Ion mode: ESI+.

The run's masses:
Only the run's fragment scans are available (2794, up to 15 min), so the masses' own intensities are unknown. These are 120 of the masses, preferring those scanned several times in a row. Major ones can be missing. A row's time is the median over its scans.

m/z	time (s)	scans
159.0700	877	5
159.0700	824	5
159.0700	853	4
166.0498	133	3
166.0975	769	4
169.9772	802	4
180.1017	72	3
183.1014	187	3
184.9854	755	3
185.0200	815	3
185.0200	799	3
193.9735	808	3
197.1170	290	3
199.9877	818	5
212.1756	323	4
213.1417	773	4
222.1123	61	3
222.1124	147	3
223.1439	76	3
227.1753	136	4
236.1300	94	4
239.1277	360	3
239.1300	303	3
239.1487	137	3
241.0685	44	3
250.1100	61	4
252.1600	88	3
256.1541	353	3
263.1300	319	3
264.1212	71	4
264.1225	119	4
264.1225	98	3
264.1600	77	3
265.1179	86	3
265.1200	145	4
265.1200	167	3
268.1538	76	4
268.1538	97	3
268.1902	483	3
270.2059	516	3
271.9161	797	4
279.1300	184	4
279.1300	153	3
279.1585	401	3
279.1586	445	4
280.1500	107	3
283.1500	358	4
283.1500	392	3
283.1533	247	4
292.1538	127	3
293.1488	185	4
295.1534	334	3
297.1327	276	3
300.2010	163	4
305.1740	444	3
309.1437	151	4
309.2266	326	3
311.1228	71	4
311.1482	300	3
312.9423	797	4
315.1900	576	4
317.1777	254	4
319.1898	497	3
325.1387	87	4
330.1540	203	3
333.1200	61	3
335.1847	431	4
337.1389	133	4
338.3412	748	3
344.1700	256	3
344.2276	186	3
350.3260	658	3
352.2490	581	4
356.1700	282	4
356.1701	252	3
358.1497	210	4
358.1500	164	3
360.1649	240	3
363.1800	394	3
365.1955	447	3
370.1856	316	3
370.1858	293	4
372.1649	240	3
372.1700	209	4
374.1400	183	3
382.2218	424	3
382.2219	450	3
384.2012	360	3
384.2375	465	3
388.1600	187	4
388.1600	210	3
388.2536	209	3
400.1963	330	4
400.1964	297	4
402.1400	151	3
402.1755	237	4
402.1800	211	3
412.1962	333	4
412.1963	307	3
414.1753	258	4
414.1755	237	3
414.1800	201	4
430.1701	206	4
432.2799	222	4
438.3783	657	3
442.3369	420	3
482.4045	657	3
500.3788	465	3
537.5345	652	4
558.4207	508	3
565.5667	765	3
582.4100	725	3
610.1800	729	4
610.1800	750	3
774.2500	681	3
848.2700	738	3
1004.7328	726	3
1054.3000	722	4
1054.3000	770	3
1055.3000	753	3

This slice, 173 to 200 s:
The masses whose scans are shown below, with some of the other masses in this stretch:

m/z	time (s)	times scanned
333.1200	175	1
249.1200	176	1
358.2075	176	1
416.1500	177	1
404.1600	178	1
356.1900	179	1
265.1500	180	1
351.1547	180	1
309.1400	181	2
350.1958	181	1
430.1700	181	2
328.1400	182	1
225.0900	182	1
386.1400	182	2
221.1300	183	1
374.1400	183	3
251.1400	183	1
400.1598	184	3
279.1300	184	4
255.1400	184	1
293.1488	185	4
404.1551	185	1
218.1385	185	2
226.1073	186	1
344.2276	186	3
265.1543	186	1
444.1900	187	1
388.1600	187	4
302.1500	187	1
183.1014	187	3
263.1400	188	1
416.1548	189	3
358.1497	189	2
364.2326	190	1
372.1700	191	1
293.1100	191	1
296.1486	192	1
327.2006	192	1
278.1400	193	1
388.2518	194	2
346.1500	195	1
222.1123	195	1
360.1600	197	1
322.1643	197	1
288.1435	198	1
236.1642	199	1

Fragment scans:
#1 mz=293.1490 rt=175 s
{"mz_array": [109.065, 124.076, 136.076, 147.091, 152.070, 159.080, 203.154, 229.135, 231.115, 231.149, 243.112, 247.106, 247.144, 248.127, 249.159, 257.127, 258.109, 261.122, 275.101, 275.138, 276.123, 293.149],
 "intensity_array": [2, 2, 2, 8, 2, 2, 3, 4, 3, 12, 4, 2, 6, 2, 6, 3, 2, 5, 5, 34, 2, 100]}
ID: The ion is C15H21N2O4+.
Peaks:
109.065 C7H9O+
124.076 C7H10NO+
136.076 C8H10NO+
147.091 C9H11N2+
152.070 C8H10NO2+
159.080 C11H11O+
203.154 C13H19N2+ loss of C2H2O4
231.149 C14H19N2O+ loss of CH2O3
243.112 C14H15N2O2+
247.144 C14H19N2O2+ loss of CH2O2
248.127 C14H18NO3+ loss of CH3NO
249.159 C14H21N2O2+ loss of CO2
261.122 C14H17N2O3+ loss of CH4O
275.138 C15H19N2O3+ loss of H2O
276.123 C15H18NO4+ loss of NH3
293.149 C15H21N2O4+ precursor

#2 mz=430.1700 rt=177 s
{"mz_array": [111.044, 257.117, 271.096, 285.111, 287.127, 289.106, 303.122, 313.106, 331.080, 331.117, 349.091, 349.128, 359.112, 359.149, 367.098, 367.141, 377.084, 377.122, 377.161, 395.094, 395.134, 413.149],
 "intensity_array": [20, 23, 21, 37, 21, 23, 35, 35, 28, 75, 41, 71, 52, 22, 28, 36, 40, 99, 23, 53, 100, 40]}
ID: Ion C19H28NO10+, likely [M+NH4]+ of C19H24O10; structure open.
Peaks:
111.044 C6H7O2+
257.117 C16H17O3+
271.096 C16H15O4+
285.111 C17H17O4+
287.127 C17H19O4+
289.106 C16H17O5+
303.122 C17H19O5+
313.106 C18H17O5+
331.080 C17H15O7+
331.117 C18H19O6+
349.091 C17H17O8+
349.128 C18H21O7+
359.112 C19H19O7+
377.122 C19H21O8+ loss of 2 H2O + NH3
395.134 C19H23O9+ loss of H2O + NH3

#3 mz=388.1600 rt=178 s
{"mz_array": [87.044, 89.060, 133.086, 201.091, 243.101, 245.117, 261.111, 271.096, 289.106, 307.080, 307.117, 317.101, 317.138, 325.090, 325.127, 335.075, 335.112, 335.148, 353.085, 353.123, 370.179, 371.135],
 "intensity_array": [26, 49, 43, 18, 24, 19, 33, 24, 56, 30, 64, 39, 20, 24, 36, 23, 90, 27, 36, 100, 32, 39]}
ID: Ion C17H26NO9+, likely [M+NH4]+ of C17H22O9; structure open.
Peaks:
87.044 C4H7O2+
89.060 C4H9O2+
201.091 C13H13O2+
243.101 C15H15O3+
245.117 C15H17O3+
261.111 C15H17O4+
271.096 C16H15O4+
289.106 C16H17O5+
307.080 C15H15O7+
307.117 C16H19O6+
317.101 C17H17O6+
325.127 C16H21O7+ loss of CH5NO2
335.112 C17H19O7+ loss of 2 H2O + NH3
353.123 C17H21O8+ loss of H2O + NH3

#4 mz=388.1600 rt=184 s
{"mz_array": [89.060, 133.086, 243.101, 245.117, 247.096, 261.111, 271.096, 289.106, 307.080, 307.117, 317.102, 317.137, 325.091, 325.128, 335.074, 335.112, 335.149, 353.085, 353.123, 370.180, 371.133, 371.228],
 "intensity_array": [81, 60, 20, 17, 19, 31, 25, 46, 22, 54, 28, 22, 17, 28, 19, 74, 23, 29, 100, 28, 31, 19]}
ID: Ion C17H26NO9+, likely [M+NH4]+ of C17H22O9; structure open.
Peaks:
89.060 C4H9O2+
243.101 C15H15O3+
245.117 C15H17O3+
247.096 C14H15O4+
261.111 C15H17O4+
271.096 C16H15O4+
289.106 C16H17O5+
307.080 C15H15O7+
307.117 C16H19O6+
317.102 C17H17O6+
325.091 C15H17O8+
325.128 C16H21O7+ loss of CH5NO2
335.112 C17H19O7+ loss of 2 H2O + NH3
353.123 C17H21O8+ loss of H2O + NH3
371.133 C17H23O9+ loss of NH3

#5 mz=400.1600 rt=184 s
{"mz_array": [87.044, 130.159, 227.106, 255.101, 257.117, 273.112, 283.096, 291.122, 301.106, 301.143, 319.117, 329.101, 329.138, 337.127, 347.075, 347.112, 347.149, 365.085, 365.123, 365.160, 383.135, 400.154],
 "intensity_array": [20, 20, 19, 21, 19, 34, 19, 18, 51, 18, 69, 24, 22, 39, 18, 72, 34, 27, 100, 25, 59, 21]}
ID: The ion is C18H26NO9+.
Peaks:
87.044 C4H7O2+
227.106 C15H15O2+
255.101 C16H15O3+
257.117 C16H17O3+
273.112 C16H17O4+
283.096 C17H15O4+
291.122 C16H19O5+
301.106 C17H17O5+
319.117 C17H19O6+
329.101 C18H17O6+
337.127 C17H21O7+ loss of CH5NO2
347.112 C18H19O7+ loss of 2 H2O + NH3
365.123 C18H21O8+ loss of H2O + NH3

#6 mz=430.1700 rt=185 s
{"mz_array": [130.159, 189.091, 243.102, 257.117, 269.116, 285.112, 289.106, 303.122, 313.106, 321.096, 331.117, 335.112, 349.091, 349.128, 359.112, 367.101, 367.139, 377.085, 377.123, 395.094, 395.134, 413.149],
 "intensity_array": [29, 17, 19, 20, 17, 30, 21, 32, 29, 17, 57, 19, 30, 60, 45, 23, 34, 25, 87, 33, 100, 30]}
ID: The ion is C19H28NO10+.
Peaks:
189.091 C12H13O2+
257.117 C16H17O3+
269.116 C17H17O3+
285.112 C17H17O4+
289.106 C16H17O5+
303.122 C17H19O5+
313.106 C18H17O5+
321.096 C16H17O7+
331.117 C18H19O6+
335.112 C17H19O7+
349.091 C17H17O8+
349.128 C18H21O7+
359.112 C19H19O7+
367.101 C17H19O9+
367.139 C18H23O8+ loss of CH5NO2
377.123 C19H21O8+ loss of 2 H2O + NH3
395.134 C19H23O9+ loss of H2O + NH3

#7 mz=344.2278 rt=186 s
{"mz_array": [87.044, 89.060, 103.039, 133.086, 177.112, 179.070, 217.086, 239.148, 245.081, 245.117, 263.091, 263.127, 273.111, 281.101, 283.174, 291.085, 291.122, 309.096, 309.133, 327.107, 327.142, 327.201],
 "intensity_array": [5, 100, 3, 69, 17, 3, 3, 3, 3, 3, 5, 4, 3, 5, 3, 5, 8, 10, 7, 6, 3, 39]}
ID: heptaethylene glycol, OCCOCCOCCOCCOCCOCCOCCO or a close isomer (C14H30O8, [M+NH4]+).
Peaks:
87.044 C4H7O2+
89.060 C4H9O2+
177.112 C8H17O4+
327.201 C14H31O8+ loss of NH3
Structure candidates for C14H30O8 [M+NH4]+, most likely first:
heptaethylene glycol, OCCOCCOCCOCCOCCOCCOCCO, p=0.15
something else, p=0.85

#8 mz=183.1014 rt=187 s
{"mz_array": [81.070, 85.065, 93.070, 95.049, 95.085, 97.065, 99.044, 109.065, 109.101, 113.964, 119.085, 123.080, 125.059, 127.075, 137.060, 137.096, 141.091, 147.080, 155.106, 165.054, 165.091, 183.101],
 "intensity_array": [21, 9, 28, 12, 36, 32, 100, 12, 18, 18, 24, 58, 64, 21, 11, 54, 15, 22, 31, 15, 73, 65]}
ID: The ion is C10H15O3+.
Peaks:
81.070 C6H9+
85.065 C5H9O+ loss of C5H6O2
93.070 C7H9+ loss of C3H6O3
95.049 C6H7O+ loss of C4H8O2
95.085 C7H11+ loss of C3H4O3
97.065 C6H9O+ loss of C4H6O2
99.044 C5H7O2+ loss of C5H8O
109.065 C7H9O+ loss of C3H6O2
109.101 C8H13+ loss of C2H2O3
119.085 C9H11+ loss of CH2O2 + H2O
125.059 C7H9O2+ loss of C3H6O
127.075 C7H11O2+ loss of C3H4O
137.060 C8H9O2+ loss of C2H6O
137.096 C9H13O+ loss of CH2O2
141.091 C8H13O2+ loss of C2H2O
147.080 C10H11O+ loss of 2 H2O
155.106 C9H15O2+ loss of CO
165.091 C10H13O2+ loss of H2O
183.101 C10H15O3+ precursor

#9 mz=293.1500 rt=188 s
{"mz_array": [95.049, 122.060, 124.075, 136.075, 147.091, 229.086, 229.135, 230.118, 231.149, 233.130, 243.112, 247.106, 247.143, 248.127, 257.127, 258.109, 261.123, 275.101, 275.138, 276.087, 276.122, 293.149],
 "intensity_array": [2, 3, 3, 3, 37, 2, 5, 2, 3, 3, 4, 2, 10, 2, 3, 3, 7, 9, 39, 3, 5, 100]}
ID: The ion is C15H21N2O4+.
Peaks:
95.049 C6H7O+
122.060 C7H8NO+
124.075 C7H10NO+
136.075 C8H10NO+
147.091 C9H11N2+
229.086 C14H13O3+
230.118 C14H16NO2+ loss of CH5NO2
231.149 C14H19N2O+ loss of CH2O3
243.112 C14H15N2O2+
247.106 C13H15N2O3+ loss of C2H6O
247.143 C14H19N2O2+ loss of CH2O2
248.127 C14H18NO3+ loss of CH3NO
261.123 C14H17N2O3+ loss of CH4O
275.138 C15H19N2O3+ loss of H2O
276.122 C15H18NO4+ loss of NH3
293.149 C15H21N2O4+ precursor

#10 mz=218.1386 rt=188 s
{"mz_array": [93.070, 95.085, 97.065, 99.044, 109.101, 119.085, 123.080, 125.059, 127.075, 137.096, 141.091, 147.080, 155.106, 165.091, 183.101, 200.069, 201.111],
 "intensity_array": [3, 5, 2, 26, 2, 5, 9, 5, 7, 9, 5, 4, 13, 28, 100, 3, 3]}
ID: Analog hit: 2-((1S)-1-Hydroxypentyl)-4-methoxy-2,3-dihydropyran-6-one | CCCCC(O)C1CC(OC)=CC(=O)O1 | [M+NH4]+ | delta -14.0157 | -CH2. Ion C10H20NO4+, neutral C10H16O4. The link is tentative.
Peaks:
95.085 C7H11+
97.065 C6H9O+
99.044 C5H7O2+
109.101 C8H13+
119.085 C9H11+
127.075 C7H11O2+ loss of C3H9NO2
137.096 C9H13O+
141.091 C8H13O2+ loss of C2H7NO2
147.080 C10H11O+
155.106 C9H15O2+ loss of CH5NO2
165.091 C10H13O2+ loss of 2 H2O + NH3
183.101 C10H15O3+ loss of H2O + NH3
201.111 C10H17O4+ loss of NH3

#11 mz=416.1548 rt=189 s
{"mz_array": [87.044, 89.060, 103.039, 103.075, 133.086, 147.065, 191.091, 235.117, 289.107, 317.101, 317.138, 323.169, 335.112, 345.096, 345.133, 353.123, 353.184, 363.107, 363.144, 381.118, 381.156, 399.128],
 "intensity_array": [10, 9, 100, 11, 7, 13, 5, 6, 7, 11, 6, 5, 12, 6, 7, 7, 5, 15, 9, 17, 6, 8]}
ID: Ion C18H26NO10+, likely [M+NH4]+ of C18H22O10; structure open.
Peaks:
87.044 C4H7O2+
89.060 C4H9O2+
103.039 C4H7O3+
103.075 C5H11O2+
147.065 C6H11O4+
191.091 C8H15O5+
235.117 C10H19O6+
289.107 C16H17O5+
317.101 C17H17O6+
335.112 C17H19O7+
345.096 C18H17O7+
353.123 C17H21O8+ loss of CH5NO2
363.107 C18H19O8+ loss of 2 H2O + NH3
381.118 C18H21O9+ loss of H2O + NH3
399.128 C18H23O10+ loss of NH3

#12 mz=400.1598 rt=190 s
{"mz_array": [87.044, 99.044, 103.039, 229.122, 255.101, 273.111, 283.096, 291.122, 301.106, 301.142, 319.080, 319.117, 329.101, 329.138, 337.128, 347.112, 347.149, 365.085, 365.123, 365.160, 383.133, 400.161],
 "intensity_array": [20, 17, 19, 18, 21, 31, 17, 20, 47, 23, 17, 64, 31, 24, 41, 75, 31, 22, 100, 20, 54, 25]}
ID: The ion is C18H26NO9+.
Peaks:
87.044 C4H7O2+
99.044 C5H7O2+
103.039 C4H7O3+
229.122 C15H17O2+
255.101 C16H15O3+
273.111 C16H17O4+
283.096 C17H15O4+
291.122 C16H19O5+
301.106 C17H17O5+
319.080 C16H15O7+
319.117 C17H19O6+
329.101 C18H17O6+
337.128 C17H21O7+ loss of CH5NO2
347.112 C18H19O7+ loss of 2 H2O + NH3
365.123 C18H21O8+ loss of H2O + NH3
383.133 C18H23O9+ loss of NH3
400.161 C18H26NO9+ precursor

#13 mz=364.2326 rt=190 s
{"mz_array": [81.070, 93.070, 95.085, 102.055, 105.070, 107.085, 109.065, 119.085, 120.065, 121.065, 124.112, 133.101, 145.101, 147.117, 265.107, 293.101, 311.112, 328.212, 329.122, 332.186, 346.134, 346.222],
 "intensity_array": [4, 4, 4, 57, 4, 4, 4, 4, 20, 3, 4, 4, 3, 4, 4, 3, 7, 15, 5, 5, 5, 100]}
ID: Tentative composition C17H34NO7+.
Peaks:
93.070 C7H9+
102.055 C4H8NO2+
105.070 C8H9+
107.085 C8H11+
119.085 C9H11+
120.065 C4H10NO3+
328.212 C17H30NO5+ loss of 2 H2O
346.222 C17H32NO6+ loss of H2O

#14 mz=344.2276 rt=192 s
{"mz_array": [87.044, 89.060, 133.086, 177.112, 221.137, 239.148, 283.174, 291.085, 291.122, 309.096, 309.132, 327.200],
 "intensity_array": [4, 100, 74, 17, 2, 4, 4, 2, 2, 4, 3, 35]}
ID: C14H30O8, seen as [M+NH4]+; assigned to heptaethylene glycol, OCCOCCOCCOCCOCCOCCOCCO.
Peaks:
89.060 C4H9O2+ (piece *CCOCCO)
177.112 C8H17O4+ (piece *CCOCCOCCOCCO)
327.200 C14H31O8+ loss of NH3
Structure candidates for C14H30O8 [M+NH4]+, most likely first:
heptaethylene glycol, OCCOCCOCCOCCOCCOCCOCCO, p=0.95
something else, p=0.05

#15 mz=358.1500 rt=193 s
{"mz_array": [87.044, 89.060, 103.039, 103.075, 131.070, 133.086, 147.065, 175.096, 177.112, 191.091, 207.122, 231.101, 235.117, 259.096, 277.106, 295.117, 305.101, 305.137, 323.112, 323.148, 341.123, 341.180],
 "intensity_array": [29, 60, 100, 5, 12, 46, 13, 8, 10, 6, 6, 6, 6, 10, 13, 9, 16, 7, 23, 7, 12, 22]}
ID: Ion C16H24NO8+, likely [M+NH4]+ of C16H20O8; structure open.
Peaks:
87.044 C4H7O2+
89.060 C4H9O2+
103.039 C4H7O3+
103.075 C5H11O2+
131.070 C6H11O3+
147.065 C6H11O4+
175.096 C8H15O4+
177.112 C8H17O4+
191.091 C8H15O5+
207.122 C9H19O5+
231.101 C14H15O3+
235.117 C10H19O6+
259.096 C15H15O4+
277.106 C15H17O5+
295.117 C15H19O6+ loss of CH5NO2
305.101 C16H17O6+ loss of 2 H2O + NH3
323.112 C16H19O7+ loss of H2O + NH3
341.123 C16H21O8+ loss of NH3

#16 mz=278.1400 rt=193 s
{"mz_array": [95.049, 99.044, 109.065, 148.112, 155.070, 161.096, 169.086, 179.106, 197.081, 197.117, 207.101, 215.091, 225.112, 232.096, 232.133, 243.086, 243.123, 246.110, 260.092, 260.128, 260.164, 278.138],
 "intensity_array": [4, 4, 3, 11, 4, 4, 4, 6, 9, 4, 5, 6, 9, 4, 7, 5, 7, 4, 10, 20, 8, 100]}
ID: Ion C15H20NO4+, likely [M+H]+ of C15H19NO4; structure open.
Peaks:
95.049 C6H7O+
99.044 C5H7O2+
109.065 C7H9O+
148.112 C10H14N+
155.070 C8H11O3+
161.096 C11H13O+
169.086 C9H13O3+
179.106 C11H15O2+ loss of C4H5NO2
197.081 C10H13O4+ loss of C5H7N
197.117 C11H17O3+ loss of C4H3NO
207.101 C12H15O3+ loss of C3H5NO
225.112 C12H17O4+ loss of C3H3N
232.096 C13H14NO3+ loss of C2H6O
232.133 C14H18NO2+ loss of CH2O2
260.128 C15H18NO3+ loss of H2O
278.138 C15H20NO4+ precursor

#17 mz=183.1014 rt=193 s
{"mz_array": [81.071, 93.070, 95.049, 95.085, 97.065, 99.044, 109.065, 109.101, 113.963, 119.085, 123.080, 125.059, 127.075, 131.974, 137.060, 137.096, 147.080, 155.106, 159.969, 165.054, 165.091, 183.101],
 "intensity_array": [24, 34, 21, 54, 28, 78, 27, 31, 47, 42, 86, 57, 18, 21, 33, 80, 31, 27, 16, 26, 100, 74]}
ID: Comes out with scan 10, and the two masses fit one molecule, C10H16O4, as [M+NH4]+ there and [M+H-H2O]+ here. The ion is then C10H15O3+.
Peaks:
93.070 C7H9+ loss of C3H6O3
95.049 C6H7O+ loss of C4H8O2
95.085 C7H11+ loss of C3H4O3
97.065 C6H9O+ loss of C4H6O2
99.044 C5H7O2+ loss of C5H8O
109.065 C7H9O+ loss of C3H6O2
109.101 C8H13+ loss of C2H2O3
119.085 C9H11+ loss of CH2O2 + H2O
125.059 C7H9O2+ loss of C3H6O
127.075 C7H11O2+ loss of C3H4O
137.060 C8H9O2+ loss of C2H6O
137.096 C9H13O+ loss of CH2O2
147.080 C10H11O+ loss of 2 H2O
155.106 C9H15O2+ loss of CO
165.091 C10H13O2+ loss of H2O
183.101 C10H15O3+ precursor

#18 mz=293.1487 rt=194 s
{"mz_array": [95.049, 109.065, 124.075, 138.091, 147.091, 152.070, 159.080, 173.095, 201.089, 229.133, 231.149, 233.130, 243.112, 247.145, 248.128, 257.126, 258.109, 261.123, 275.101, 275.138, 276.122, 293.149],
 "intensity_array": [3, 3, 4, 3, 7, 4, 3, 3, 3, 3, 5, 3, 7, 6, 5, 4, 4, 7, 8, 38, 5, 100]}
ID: The ion is C15H21N2O4+.
Peaks:
95.049 C6H7O+
109.065 C7H9O+
124.075 C7H10NO+
138.091 C8H12NO+
147.091 C9H11N2+
152.070 C8H10NO2+
159.080 C11H11O+
173.095 C12H13O+
229.133 C14H17N2O+ loss of CH2O2 + H2O
231.149 C14H19N2O+ loss of CH2O3
243.112 C14H15N2O2+
248.128 C14H18NO3+ loss of CH3NO
261.123 C14H17N2O3+ loss of CH4O
275.138 C15H19N2O3+ loss of H2O
276.122 C15H18NO4+ loss of NH3
293.149 C15H21N2O4+ precursor

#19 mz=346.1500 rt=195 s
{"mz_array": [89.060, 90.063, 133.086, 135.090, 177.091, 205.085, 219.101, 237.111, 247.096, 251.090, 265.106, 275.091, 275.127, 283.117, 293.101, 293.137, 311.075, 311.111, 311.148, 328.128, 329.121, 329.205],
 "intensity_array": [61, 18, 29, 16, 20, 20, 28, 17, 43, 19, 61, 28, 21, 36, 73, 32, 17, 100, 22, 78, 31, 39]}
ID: Ion C15H24NO8+, likely [M+NH4]+ of C15H20O8; structure open.
Peaks:
89.060 C4H9O2+
177.091 C11H13O2+
205.085 C12H13O3+
219.101 C13H15O3+
237.111 C13H17O4+
247.096 C14H15O4+
251.090 C13H15O5+
265.106 C14H17O5+
275.091 C15H15O5+
283.117 C14H19O6+ loss of CH5NO2
293.101 C15H17O6+ loss of 2 H2O + NH3
311.111 C15H19O7+ loss of H2O + NH3

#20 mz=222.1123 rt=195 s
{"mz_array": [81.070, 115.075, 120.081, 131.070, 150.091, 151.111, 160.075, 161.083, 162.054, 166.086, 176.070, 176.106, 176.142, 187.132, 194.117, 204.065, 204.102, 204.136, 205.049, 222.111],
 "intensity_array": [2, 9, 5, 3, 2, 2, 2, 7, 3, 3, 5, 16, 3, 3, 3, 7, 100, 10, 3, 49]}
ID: Ion C12H16NO3+, likely [M+H]+ of C12H15NO3; structure open.
Peaks:
115.075 C6H11O2+
120.081 C8H10N+
176.070 C10H10NO2+ loss of C2H6O
176.106 C11H14NO+ loss of CH2O2
204.102 C12H14NO2+ loss of H2O
222.111 C12H16NO3+ precursor

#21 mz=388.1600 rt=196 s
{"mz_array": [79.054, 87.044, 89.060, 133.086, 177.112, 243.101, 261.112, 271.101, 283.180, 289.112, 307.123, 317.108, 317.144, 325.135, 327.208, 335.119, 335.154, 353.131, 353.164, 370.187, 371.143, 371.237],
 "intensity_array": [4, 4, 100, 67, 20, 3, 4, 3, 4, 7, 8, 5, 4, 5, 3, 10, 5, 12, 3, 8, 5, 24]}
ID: Ion C17H26NO9+, likely [M+NH4]+ of C17H22O9; structure open.
Peaks:
87.044 C4H7O2+
89.060 C4H9O2+
177.112 C8H17O4+

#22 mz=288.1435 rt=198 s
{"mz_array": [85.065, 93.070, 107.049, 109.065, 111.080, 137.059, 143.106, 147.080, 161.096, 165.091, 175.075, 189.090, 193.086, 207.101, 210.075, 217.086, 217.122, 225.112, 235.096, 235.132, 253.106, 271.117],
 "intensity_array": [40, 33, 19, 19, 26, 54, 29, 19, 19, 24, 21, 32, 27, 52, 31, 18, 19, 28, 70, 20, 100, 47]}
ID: The ion is C13H22NO6+.
Peaks:
85.065 C5H9O+
93.070 C7H9+
107.049 C7H7O+
109.065 C7H9O+
111.080 C7H11O+
137.059 C8H9O2+
143.106 C8H15O2+
147.080 C10H11O+
161.096 C11H13O+
165.091 C10H13O2+
175.075 C11H11O2+
189.090 C12H13O2+
193.086 C11H13O3+
207.101 C12H15O3+
210.075 C10H12NO4+
217.086 C13H13O3+
225.112 C12H17O4+ loss of CH5NO2
235.096 C13H15O4+ loss of 2 H2O + NH3
253.106 C13H17O5+ loss of H2O + NH3
271.117 C13H19O6+ loss of NH3

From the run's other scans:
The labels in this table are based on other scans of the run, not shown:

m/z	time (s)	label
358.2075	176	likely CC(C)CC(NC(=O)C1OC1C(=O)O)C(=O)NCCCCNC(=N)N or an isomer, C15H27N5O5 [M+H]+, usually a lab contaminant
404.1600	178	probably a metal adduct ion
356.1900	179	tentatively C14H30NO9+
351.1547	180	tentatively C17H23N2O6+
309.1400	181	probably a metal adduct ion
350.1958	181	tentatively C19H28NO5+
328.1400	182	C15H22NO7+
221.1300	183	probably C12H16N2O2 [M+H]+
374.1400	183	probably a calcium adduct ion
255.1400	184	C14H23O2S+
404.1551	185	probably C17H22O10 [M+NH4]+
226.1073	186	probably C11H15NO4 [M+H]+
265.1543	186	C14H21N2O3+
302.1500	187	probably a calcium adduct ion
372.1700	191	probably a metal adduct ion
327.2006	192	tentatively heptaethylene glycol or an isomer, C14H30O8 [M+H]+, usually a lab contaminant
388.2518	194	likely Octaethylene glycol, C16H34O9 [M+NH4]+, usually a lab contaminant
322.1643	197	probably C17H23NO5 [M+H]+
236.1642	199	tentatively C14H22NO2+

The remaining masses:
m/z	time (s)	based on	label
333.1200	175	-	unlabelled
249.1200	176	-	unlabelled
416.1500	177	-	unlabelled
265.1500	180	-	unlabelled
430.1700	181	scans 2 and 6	probably C19H24O10 [M+NH4]+
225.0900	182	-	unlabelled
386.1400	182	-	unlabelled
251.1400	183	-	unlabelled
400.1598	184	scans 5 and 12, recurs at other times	C18H26NO9+ (perhaps background, or a peak's tail)
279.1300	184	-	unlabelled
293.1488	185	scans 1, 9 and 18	C15H21N2O4+
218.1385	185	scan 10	probably C10H16O4 [M+NH4]+
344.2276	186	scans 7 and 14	heptaethylene glycol or an isomer, C14H30O8 [M+NH4]+, usually a lab contaminant
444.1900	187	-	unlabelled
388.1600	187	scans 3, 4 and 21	probably C17H22O9 [M+NH4]+
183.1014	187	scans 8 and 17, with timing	probably [M+H-H2O]+ of the molecule that gives 218.1385 (C10H16O4)
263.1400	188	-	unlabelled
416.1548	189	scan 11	probably C18H22O10 [M+NH4]+
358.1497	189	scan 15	probably C16H20O8 [M+NH4]+
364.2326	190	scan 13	tentatively C17H34NO7+
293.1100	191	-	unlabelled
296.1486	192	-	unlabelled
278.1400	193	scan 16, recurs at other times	probably C15H19NO4 [M+H]+ (perhaps background, or a peak's tail)
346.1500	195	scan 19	probably C15H20O8 [M+NH4]+
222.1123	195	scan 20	probably C12H15NO3 [M+H]+
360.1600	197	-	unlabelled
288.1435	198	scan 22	C13H22NO6+

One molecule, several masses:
- At 185 s, 2 masses probably come from one molecule, C10H16O4: 218.1385 [M+NH4]+ and 183.1014 [M+H-H2O]+.